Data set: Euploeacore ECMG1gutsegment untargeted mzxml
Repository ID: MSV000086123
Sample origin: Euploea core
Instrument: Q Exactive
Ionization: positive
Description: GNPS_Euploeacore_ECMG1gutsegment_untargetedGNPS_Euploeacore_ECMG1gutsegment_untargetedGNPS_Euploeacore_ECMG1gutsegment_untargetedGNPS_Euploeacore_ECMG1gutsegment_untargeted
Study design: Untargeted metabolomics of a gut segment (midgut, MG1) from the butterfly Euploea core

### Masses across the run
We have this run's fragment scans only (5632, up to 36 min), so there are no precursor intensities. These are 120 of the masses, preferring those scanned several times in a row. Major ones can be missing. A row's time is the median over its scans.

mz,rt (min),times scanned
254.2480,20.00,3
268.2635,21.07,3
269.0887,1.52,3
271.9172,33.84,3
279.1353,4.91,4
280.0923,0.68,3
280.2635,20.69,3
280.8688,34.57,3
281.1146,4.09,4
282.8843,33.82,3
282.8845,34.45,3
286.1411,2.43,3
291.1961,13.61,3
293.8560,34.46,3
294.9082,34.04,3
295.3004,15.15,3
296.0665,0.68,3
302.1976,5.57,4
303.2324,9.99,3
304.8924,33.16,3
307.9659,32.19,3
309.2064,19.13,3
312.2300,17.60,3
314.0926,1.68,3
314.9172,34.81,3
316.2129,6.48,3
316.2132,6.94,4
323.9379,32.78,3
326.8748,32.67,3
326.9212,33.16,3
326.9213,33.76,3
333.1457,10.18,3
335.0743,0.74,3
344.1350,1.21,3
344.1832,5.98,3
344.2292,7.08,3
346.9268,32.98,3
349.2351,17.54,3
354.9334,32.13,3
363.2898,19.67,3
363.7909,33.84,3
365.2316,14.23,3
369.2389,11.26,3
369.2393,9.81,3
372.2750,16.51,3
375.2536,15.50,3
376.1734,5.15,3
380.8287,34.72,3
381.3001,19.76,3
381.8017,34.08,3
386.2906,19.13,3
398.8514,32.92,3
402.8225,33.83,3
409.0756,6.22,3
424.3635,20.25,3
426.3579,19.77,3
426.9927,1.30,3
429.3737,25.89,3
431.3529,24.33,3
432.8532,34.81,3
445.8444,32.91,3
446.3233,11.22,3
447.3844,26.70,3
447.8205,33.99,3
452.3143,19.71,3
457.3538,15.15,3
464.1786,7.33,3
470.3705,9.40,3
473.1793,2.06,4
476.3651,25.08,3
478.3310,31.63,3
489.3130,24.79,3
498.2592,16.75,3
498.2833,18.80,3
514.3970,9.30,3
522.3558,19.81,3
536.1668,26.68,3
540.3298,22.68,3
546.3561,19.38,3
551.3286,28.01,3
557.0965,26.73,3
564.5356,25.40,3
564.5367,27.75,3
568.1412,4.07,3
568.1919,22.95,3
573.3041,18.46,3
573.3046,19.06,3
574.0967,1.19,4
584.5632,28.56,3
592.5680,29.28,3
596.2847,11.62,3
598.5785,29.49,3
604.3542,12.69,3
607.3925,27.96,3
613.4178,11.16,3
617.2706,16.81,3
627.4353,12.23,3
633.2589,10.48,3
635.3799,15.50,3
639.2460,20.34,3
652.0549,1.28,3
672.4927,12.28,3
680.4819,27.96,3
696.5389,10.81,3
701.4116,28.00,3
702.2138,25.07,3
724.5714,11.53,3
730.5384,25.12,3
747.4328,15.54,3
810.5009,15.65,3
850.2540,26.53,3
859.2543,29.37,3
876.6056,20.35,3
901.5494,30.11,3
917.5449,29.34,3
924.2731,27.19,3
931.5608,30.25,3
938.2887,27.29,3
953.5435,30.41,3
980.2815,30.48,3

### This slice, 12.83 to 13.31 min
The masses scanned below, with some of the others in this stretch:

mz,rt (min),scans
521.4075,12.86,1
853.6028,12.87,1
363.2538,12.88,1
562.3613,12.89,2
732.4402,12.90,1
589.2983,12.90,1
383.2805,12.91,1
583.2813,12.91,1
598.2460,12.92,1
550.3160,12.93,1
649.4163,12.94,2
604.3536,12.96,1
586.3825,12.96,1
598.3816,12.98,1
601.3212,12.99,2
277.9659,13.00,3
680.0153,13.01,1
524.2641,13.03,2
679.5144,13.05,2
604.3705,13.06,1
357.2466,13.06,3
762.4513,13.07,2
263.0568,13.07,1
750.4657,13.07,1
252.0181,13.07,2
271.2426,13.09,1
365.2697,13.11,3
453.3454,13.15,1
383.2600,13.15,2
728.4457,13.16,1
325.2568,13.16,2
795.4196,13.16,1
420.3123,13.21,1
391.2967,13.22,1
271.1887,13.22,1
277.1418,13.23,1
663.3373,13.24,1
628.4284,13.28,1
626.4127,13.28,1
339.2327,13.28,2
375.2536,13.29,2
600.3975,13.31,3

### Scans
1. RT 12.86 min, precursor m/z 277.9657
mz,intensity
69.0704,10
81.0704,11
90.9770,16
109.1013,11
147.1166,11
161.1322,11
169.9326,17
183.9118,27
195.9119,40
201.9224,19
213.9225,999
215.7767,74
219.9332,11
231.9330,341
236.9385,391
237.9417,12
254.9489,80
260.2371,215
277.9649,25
Likely inorganic or metal-containing ion. Estimated probability 0.80.

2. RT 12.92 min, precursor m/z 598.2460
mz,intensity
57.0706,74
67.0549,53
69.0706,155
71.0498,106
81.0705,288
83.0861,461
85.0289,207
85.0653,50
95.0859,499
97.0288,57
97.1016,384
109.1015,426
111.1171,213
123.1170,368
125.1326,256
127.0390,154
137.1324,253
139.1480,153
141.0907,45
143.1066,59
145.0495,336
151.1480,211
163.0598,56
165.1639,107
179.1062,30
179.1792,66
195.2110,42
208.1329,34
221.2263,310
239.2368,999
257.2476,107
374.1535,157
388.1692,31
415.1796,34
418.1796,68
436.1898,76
Tentative formulas, best first: C23H40N3O15+ 0.16. Fragments with one fitting formula: 165.1639 C12H21+, 151.1480 C11H19+, 139.1480 C10H19+, 137.1324 C10H17+, 125.1326 C9H17+, 123.1170 C9H15+, 111.1171 C8H15+, 109.1015 C8H13+, 97.1016 C7H13+, 97.0288 C5H5O2+, 95.0859 C7H11+, 85.0653 C5H9O+, 85.0289 C4H5O2+, 83.0861 C6H11+, 81.0705 C6H9+, 71.0498 C4H7O+, 69.0706 C5H9+, 67.0549 C5H7+, 57.0706 C4H9+.

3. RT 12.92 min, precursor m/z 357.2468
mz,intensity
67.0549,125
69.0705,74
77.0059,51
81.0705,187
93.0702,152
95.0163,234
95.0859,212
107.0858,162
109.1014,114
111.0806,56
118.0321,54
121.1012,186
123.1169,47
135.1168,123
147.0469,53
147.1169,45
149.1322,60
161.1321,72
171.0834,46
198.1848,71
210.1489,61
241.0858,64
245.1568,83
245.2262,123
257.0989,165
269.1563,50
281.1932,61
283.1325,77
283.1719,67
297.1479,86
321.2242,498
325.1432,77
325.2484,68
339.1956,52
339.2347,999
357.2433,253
The ion is best explained as C20H37O3S+.
Assigned peaks: 357.2433 C20H37O3S+ (precursor); 339.2347 C20H35O2S+ (H2O lost); 321.2242 C20H33OS+ (2 H2O lost); 283.1719 C16H27O2S+ (C4H10O lost); 281.1932 C17H29OS+ (C3H8O2 lost); 269.1563 C15H25O2S+ (C5H12O lost); 245.2262 C18H29+; 245.1568 C13H25O2S+ (C7H12O lost); 171.0834 C9H15OS+ (C11H22O2 lost); 161.1321 C12H17+; 149.1322 C11H17+; 147.1169 C11H15+; 147.0469 C6H11O2S+; 135.1168 C10H15+; 123.1169 C9H15+; 121.1012 C9H13+; 111.0806 C7H11O+; 109.1014 C8H13+; 107.0858 C8H11+; 95.0859 C7H11+; 95.0163 C2H7O2S+; 93.0702 C7H9+; 81.0705 C6H9+; 77.0059 C2H5OS+; 69.0705 C5H9+; 67.0549 C5H7+

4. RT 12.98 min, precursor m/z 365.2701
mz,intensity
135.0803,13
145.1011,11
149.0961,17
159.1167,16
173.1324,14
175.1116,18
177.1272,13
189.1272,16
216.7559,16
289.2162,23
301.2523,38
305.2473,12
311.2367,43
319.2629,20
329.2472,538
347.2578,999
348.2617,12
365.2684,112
Ion formula C22H37O4+; adduct and structure open. Estimated probability 1.00.
Assigned peaks: 365.2684 C22H37O4+ (precursor); 347.2578 C22H35O3+ (H2O lost); 329.2472 C22H33O2+ (2 H2O lost); 311.2367 C22H31O+ (3 H2O lost)

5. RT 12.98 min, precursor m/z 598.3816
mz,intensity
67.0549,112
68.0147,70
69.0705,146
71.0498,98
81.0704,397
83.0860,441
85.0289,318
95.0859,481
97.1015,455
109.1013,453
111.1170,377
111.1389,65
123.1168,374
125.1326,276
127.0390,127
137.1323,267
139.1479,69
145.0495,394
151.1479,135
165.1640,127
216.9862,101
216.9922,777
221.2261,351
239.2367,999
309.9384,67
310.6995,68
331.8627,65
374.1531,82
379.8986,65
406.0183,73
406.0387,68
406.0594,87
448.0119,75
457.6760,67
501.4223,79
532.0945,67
Fragments with one fitting formula: 165.1640 C12H21+, 151.1479 C11H19+, 139.1479 C10H19+, 137.1323 C10H17+, 125.1326 C9H17+, 123.1168 C9H15+, 111.1170 C8H15+, 109.1013 C8H13+, 97.1015 C7H13+, 95.0859 C7H11+, 85.0289 C4H5O2+, 83.0860 C6H11+, 81.0704 C6H9+, 71.0498 C4H7O+, 69.0705 C5H9+, 67.0549 C5H7+.

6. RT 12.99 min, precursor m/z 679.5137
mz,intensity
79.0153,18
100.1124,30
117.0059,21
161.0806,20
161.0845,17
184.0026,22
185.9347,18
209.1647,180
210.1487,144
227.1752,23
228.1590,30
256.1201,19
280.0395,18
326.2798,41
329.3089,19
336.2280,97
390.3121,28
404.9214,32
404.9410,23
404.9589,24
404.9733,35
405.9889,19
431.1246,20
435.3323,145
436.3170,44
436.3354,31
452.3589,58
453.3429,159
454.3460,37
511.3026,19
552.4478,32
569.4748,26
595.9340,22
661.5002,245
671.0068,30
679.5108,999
Ion formula probably C36H67N6O6+. Estimated probability 0.59.
Candidates for C36H66N6O6 [M+H]+, with the chance of each: O=C1CCCCCNC(=O)CCCCCNC(=O)CCCCCNC(=O)CCCCCNC(=O)CCCCCNC(=O)CCCCCN1 (21%); O=C1CCCCC(=O)NCCCCCCNC(=O)CCCCC(=O)NCCCCCCNC(=O)CCCCC(=O)NCCCCCCN1 (17%); other (62%)
Assigned peaks: 679.5108 C36H67N6O6+ (precursor); 661.5002 C36H65N6O5+ (H2O lost); 569.4748 C30H61N6O4+ (C6H6O2 lost); 552.4478 C30H58N5O4+ (C6H9NO2 lost); 453.3429 C24H45N4O4+; 452.3589 C24H46N5O3+; 436.3170 C24H42N3O4+; 435.3323 C24H43N4O3+; 390.3121 C23H40N3O2+; 336.2280 C18H30N3O3+; 326.2798 C18H36N3O2+; 256.1201 C13H14N5O+; 228.1590 C12H22NO3+; 227.1752 C12H23N2O2+; 210.1487 C12H20NO2+; 209.1647 C12H21N2O+; 161.0806 C7H13O4+; 100.1124 C6H14N+

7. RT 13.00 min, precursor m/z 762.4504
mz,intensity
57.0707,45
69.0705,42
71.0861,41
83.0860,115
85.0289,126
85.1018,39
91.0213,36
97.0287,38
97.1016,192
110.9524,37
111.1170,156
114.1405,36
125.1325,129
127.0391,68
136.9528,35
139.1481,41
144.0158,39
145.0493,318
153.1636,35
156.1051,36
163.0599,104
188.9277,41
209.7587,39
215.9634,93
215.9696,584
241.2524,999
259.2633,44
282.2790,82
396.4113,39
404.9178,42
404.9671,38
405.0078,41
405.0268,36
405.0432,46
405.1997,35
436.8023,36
Fragments with one fitting formula: 127.0391 C6H7O3+, 125.1325 C9H17+, 111.1170 C8H15+, 97.1016 C7H13+, 85.0289 C4H5O2+, 83.0860 C6H11+.

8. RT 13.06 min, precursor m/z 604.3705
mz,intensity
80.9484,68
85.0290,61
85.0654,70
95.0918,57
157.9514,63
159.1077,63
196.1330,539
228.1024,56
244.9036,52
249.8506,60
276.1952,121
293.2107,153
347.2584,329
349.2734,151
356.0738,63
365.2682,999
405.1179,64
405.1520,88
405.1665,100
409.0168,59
Tentative formulas, best first: C30H54NO11+ 0.50. If C30H54NO11+: assigned product ions: 365.2682 C22H37O4+, 349.2734 C22H37O3+, 347.2584 C22H35O3+, 293.2107 C18H29O3+, 276.1952 C17H26NO2+, 228.1024 C14H14NO2+, 196.1330 C11H18NO2+, 85.0654 C5H9O+, 85.0290 C4H5O2+.

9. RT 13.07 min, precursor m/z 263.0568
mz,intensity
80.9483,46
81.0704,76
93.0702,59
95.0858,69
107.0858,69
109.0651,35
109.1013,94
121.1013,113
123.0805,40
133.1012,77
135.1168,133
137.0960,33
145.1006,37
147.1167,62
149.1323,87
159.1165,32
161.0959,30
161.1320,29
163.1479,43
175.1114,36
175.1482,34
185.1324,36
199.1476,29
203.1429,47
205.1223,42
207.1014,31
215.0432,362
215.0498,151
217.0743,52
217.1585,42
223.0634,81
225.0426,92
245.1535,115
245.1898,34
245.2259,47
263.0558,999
Fragments with one fitting formula: 121.1013 C9H13+, 109.1013 C8H13+, 109.0651 C7H9O+, 107.0858 C8H11+, 95.0858 C7H11+, 93.0702 C7H9+, 81.0704 C6H9+.

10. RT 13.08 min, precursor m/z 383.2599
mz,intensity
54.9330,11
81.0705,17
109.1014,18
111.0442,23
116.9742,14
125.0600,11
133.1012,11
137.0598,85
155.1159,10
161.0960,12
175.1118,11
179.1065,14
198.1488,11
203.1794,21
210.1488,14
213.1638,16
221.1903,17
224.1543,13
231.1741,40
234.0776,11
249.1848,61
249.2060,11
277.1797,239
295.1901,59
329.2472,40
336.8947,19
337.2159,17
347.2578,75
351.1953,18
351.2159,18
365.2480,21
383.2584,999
Tentative formulas, best first: C25H35O3+ 0.69. If C25H35O3+: peaks explained: 365.2480 C25H33O2+, 337.2159 C23H29O2+, 329.2472 C22H33O2+, 277.1797 C17H25O3+, 249.1848 C16H25O2+, 231.1741 C16H23O+, 221.1903 C15H25O+, 213.1638 C16H21+, 203.1794 C15H23+, 179.1065 C11H15O2+, 175.1118 C12H15O+, 161.0960 C11H13O+, 137.0598 C8H9O2+, 133.1012 C10H13+, 125.0600 C7H9O2+, 111.0442 C6H7O2+, 109.1014 C8H13+, 81.0705 C6H9+.

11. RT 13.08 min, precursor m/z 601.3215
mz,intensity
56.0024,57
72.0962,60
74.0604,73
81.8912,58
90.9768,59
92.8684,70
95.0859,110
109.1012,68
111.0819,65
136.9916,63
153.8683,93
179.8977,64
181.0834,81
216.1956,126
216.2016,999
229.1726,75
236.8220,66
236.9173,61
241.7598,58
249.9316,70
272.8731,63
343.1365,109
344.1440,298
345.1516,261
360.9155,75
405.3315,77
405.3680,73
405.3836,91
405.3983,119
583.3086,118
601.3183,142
Fragments with one fitting formula: 109.1012 C8H13+, 95.0859 C7H11+, 74.0604 C3H8NO+.

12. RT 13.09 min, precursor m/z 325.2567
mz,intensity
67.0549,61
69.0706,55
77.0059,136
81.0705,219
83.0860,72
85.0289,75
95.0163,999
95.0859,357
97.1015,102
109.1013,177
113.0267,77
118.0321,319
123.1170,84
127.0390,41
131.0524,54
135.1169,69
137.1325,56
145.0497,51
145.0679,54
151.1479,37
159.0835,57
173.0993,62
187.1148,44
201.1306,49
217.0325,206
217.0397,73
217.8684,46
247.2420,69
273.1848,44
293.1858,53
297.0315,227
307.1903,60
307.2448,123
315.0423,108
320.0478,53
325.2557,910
Ion formula probably C20H37OS+. Another ion of the same compound would help confirm this.

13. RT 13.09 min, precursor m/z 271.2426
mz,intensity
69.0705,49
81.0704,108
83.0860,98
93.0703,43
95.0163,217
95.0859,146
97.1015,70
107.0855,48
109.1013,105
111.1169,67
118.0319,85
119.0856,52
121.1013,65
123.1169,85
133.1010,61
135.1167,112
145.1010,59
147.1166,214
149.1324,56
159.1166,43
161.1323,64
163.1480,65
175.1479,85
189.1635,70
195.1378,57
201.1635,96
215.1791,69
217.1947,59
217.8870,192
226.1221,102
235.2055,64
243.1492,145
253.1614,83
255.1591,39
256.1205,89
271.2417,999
Ion formula probably C20H31+. Estimated probability 0.70.
Assigned peaks: 271.2417 C20H31+ (precursor); 217.1947 C16H25+ (C4H6 lost); 215.1791 C16H23+ (C4H8 lost); 201.1635 C15H21+ (C5H10 lost); 189.1635 C14H21+ (C6H10 lost); 175.1479 C13H19+ (C7H12 lost); 163.1480 C12H19+ (C8H12 lost); 161.1323 C12H17+ (C8H14 lost); 159.1166 C12H15+ (C8H16 lost); 149.1324 C11H17+ (C9H14 lost); 147.1166 C11H15+ (C9H16 lost); 145.1010 C11H13+ (C9H18 lost); 135.1167 C10H15+ (C10H16 lost); 133.1010 C10H13+ (C10H18 lost); 123.1169 C9H15+ (C11H16 lost); 121.1013 C9H13+ (C11H18 lost); 119.0856 C9H11+ (C11H20 lost); 111.1169 C8H15+ (C12H16 lost); 109.1013 C8H13+ (C12H18 lost); 107.0855 C8H11+ (C12H20 lost); 97.1015 C7H13+ (C13H18 lost); 95.0859 C7H11+ (C13H20 lost); 93.0703 C7H9+ (C13H22 lost); 83.0860 C6H11+ (C14H20 lost); 81.0704 C6H9+ (C14H22 lost); 69.0705 C5H9+

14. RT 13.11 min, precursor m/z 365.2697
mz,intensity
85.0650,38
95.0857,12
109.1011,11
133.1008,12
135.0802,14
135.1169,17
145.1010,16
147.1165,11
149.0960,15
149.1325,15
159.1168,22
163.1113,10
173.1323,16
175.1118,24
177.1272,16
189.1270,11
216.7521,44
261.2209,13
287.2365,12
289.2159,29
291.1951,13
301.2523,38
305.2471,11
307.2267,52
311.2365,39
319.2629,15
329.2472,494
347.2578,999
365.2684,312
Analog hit: FA 18:3;O2 | [M+H]+ | delta +54.0470 | +C4H6. That gives C22H36O4 ([M+H]+). The formula is firmer than the structure.
Assigned peaks: 365.2684 C22H37O4+ (precursor); 347.2578 C22H35O3+ (H2O lost); 329.2472 C22H33O2+ (2 H2O lost); 319.2629 C21H35O2+ (CH2O2 lost); 311.2365 C22H31O+ (3 H2O lost); 301.2523 C21H33O+ (CH2O2 + H2O lost); 177.1272 C12H17O+ (C10H20O3 lost); 149.1325 C11H17+; 147.1165 C11H15+; 135.1169 C10H15+; 133.1008 C10H13+; 109.1011 C8H13+; 95.0857 C7H11+

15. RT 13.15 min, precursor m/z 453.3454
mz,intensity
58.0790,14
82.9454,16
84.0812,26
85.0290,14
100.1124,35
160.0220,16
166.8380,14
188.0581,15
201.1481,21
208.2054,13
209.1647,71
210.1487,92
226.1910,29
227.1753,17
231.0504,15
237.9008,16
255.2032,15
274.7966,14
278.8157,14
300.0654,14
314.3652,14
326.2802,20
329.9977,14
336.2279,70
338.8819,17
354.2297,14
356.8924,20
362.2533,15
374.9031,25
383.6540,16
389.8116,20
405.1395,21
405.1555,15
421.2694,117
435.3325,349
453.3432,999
Fragments with one fitting formula: 100.1124 C6H14N+, 84.0812 C5H10N+.

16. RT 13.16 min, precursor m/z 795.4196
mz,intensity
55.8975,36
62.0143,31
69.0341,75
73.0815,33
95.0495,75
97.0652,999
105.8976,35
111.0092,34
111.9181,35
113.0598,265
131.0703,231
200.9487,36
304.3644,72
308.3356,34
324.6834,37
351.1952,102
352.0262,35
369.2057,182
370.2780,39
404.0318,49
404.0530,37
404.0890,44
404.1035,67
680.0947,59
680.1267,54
C41H63O15+; most likely C41H62O15 as [M+H]+. No structure assigned. Estimated probability 0.75. Class: Steroids and steroid derivatives.
Assigned peaks: 369.2057 C23H29O4+; 351.1952 C23H27O3+; 131.0703 C6H11O3+; 113.0598 C6H9O2+; 97.0652 C6H9O+; 95.0495 C6H7O+; 69.0341 C4H5O+

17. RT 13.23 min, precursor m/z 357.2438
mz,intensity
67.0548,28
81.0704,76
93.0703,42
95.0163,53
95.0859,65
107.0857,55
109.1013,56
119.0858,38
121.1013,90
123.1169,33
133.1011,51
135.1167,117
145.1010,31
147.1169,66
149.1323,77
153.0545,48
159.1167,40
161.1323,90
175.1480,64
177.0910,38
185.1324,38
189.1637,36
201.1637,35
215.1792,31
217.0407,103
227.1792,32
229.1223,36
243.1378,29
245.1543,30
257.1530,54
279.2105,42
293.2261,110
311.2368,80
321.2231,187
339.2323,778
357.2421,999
Ion formula C23H33O3+; adduct and structure open. Estimated probability 0.99.
Assigned peaks: 357.2421 C23H33O3+ (precursor); 339.2323 C23H31O2+ (H2O lost); 321.2231 C23H29O+ (2 H2O lost); 311.2368 C22H31O+ (CH2O2 lost); 293.2261 C22H29+ (CH2O2 + H2O lost); 279.2105 C21H27+ (C2H6O3 lost); 257.1530 C17H21O2+ (C6H12O lost); 229.1223 C15H17O2+ (C8H16O lost); 227.1792 C17H23+ (C6H10O3 lost); 201.1637 C15H21+ (C8H12O3 lost); 189.1637 C14H21+ (C9H12O3 lost); 185.1324 C14H17+ (C9H16O3 lost); 177.0910 C11H13O2+ (C12H20O lost); 175.1480 C13H19+ (C10H14O3 lost); 161.1323 C12H17+ (C11H16O3 lost); 159.1167 C12H15+ (C11H18O3 lost); 153.0545 C8H9O3+; 149.1323 C11H17+; 147.1169 C11H15+; 135.1167 C10H15+; 133.1011 C10H13+; 123.1169 C9H15+; 121.1013 C9H13+; 119.0858 C9H11+; 109.1013 C8H13+; 107.0857 C8H11+; 95.0859 C7H11+; 93.0703 C7H9+; 81.0704 C6H9+

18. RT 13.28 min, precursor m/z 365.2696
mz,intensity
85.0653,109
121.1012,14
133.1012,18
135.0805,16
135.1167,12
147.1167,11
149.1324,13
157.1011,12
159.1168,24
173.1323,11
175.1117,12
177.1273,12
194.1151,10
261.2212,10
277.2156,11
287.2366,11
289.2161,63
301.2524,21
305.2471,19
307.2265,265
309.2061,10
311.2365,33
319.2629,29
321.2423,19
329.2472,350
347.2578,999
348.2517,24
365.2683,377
Ion formula C22H37O4+; adduct and structure open. Estimated probability 0.99.
Assigned peaks: 365.2683 C22H37O4+ (precursor); 347.2578 C22H35O3+ (H2O lost); 329.2472 C22H33O2+ (2 H2O lost); 307.2265 C19H31O3+ (C3H6O lost); 289.2161 C19H29O2+ (C3H8O2 lost); 85.0653 C5H9O+

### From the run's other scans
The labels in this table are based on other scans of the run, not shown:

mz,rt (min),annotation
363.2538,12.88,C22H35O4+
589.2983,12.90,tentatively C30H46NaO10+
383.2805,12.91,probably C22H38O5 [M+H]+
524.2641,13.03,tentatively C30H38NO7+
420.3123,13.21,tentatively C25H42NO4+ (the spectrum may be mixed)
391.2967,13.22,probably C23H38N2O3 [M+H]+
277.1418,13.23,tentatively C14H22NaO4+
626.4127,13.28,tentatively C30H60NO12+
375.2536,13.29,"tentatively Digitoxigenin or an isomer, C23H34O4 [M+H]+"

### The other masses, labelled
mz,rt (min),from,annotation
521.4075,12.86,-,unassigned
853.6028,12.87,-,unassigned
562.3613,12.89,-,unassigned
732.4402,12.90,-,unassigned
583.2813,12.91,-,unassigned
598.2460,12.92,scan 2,unassigned
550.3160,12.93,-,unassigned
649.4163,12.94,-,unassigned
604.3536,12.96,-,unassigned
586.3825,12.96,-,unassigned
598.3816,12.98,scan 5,unassigned
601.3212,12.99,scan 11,unassigned
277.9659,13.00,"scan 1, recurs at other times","probably an inorganic or metal-containing ion (perhaps background, or a peak's tail)"
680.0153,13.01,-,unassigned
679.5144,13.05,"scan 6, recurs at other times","tentatively C36H67N6O6+ (perhaps background, or a peak's tail)"
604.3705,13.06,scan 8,unassigned
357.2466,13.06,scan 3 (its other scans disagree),C20H37O3S+
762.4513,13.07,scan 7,unassigned
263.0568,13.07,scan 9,unassigned
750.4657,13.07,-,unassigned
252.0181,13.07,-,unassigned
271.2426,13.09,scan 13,tentatively C20H31+
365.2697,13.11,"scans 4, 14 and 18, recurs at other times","probably C22H36O4 [M+H]+ (perhaps background, or a peak's tail)"
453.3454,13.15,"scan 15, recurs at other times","unassigned (perhaps background, or a peak's tail)"
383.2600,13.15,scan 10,unassigned
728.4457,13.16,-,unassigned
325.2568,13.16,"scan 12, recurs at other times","tentatively C20H37OS+ (perhaps background, or a peak's tail)"
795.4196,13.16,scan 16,probably C41H62O15 [M+H]+
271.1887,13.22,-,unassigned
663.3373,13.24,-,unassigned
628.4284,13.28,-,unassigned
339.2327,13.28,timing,probably [M+H-2H2O]+ of the molecule that gives 375.2536 (tentatively Digitoxigenin or an isomer)
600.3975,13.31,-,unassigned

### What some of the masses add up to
- At 13.29 min, 2 masses probably come from one molecule, tentatively Digitoxigenin or an isomer (C23H34O4): 375.2536 [M+H]+ and 339.2327 [M+H-2H2O]+.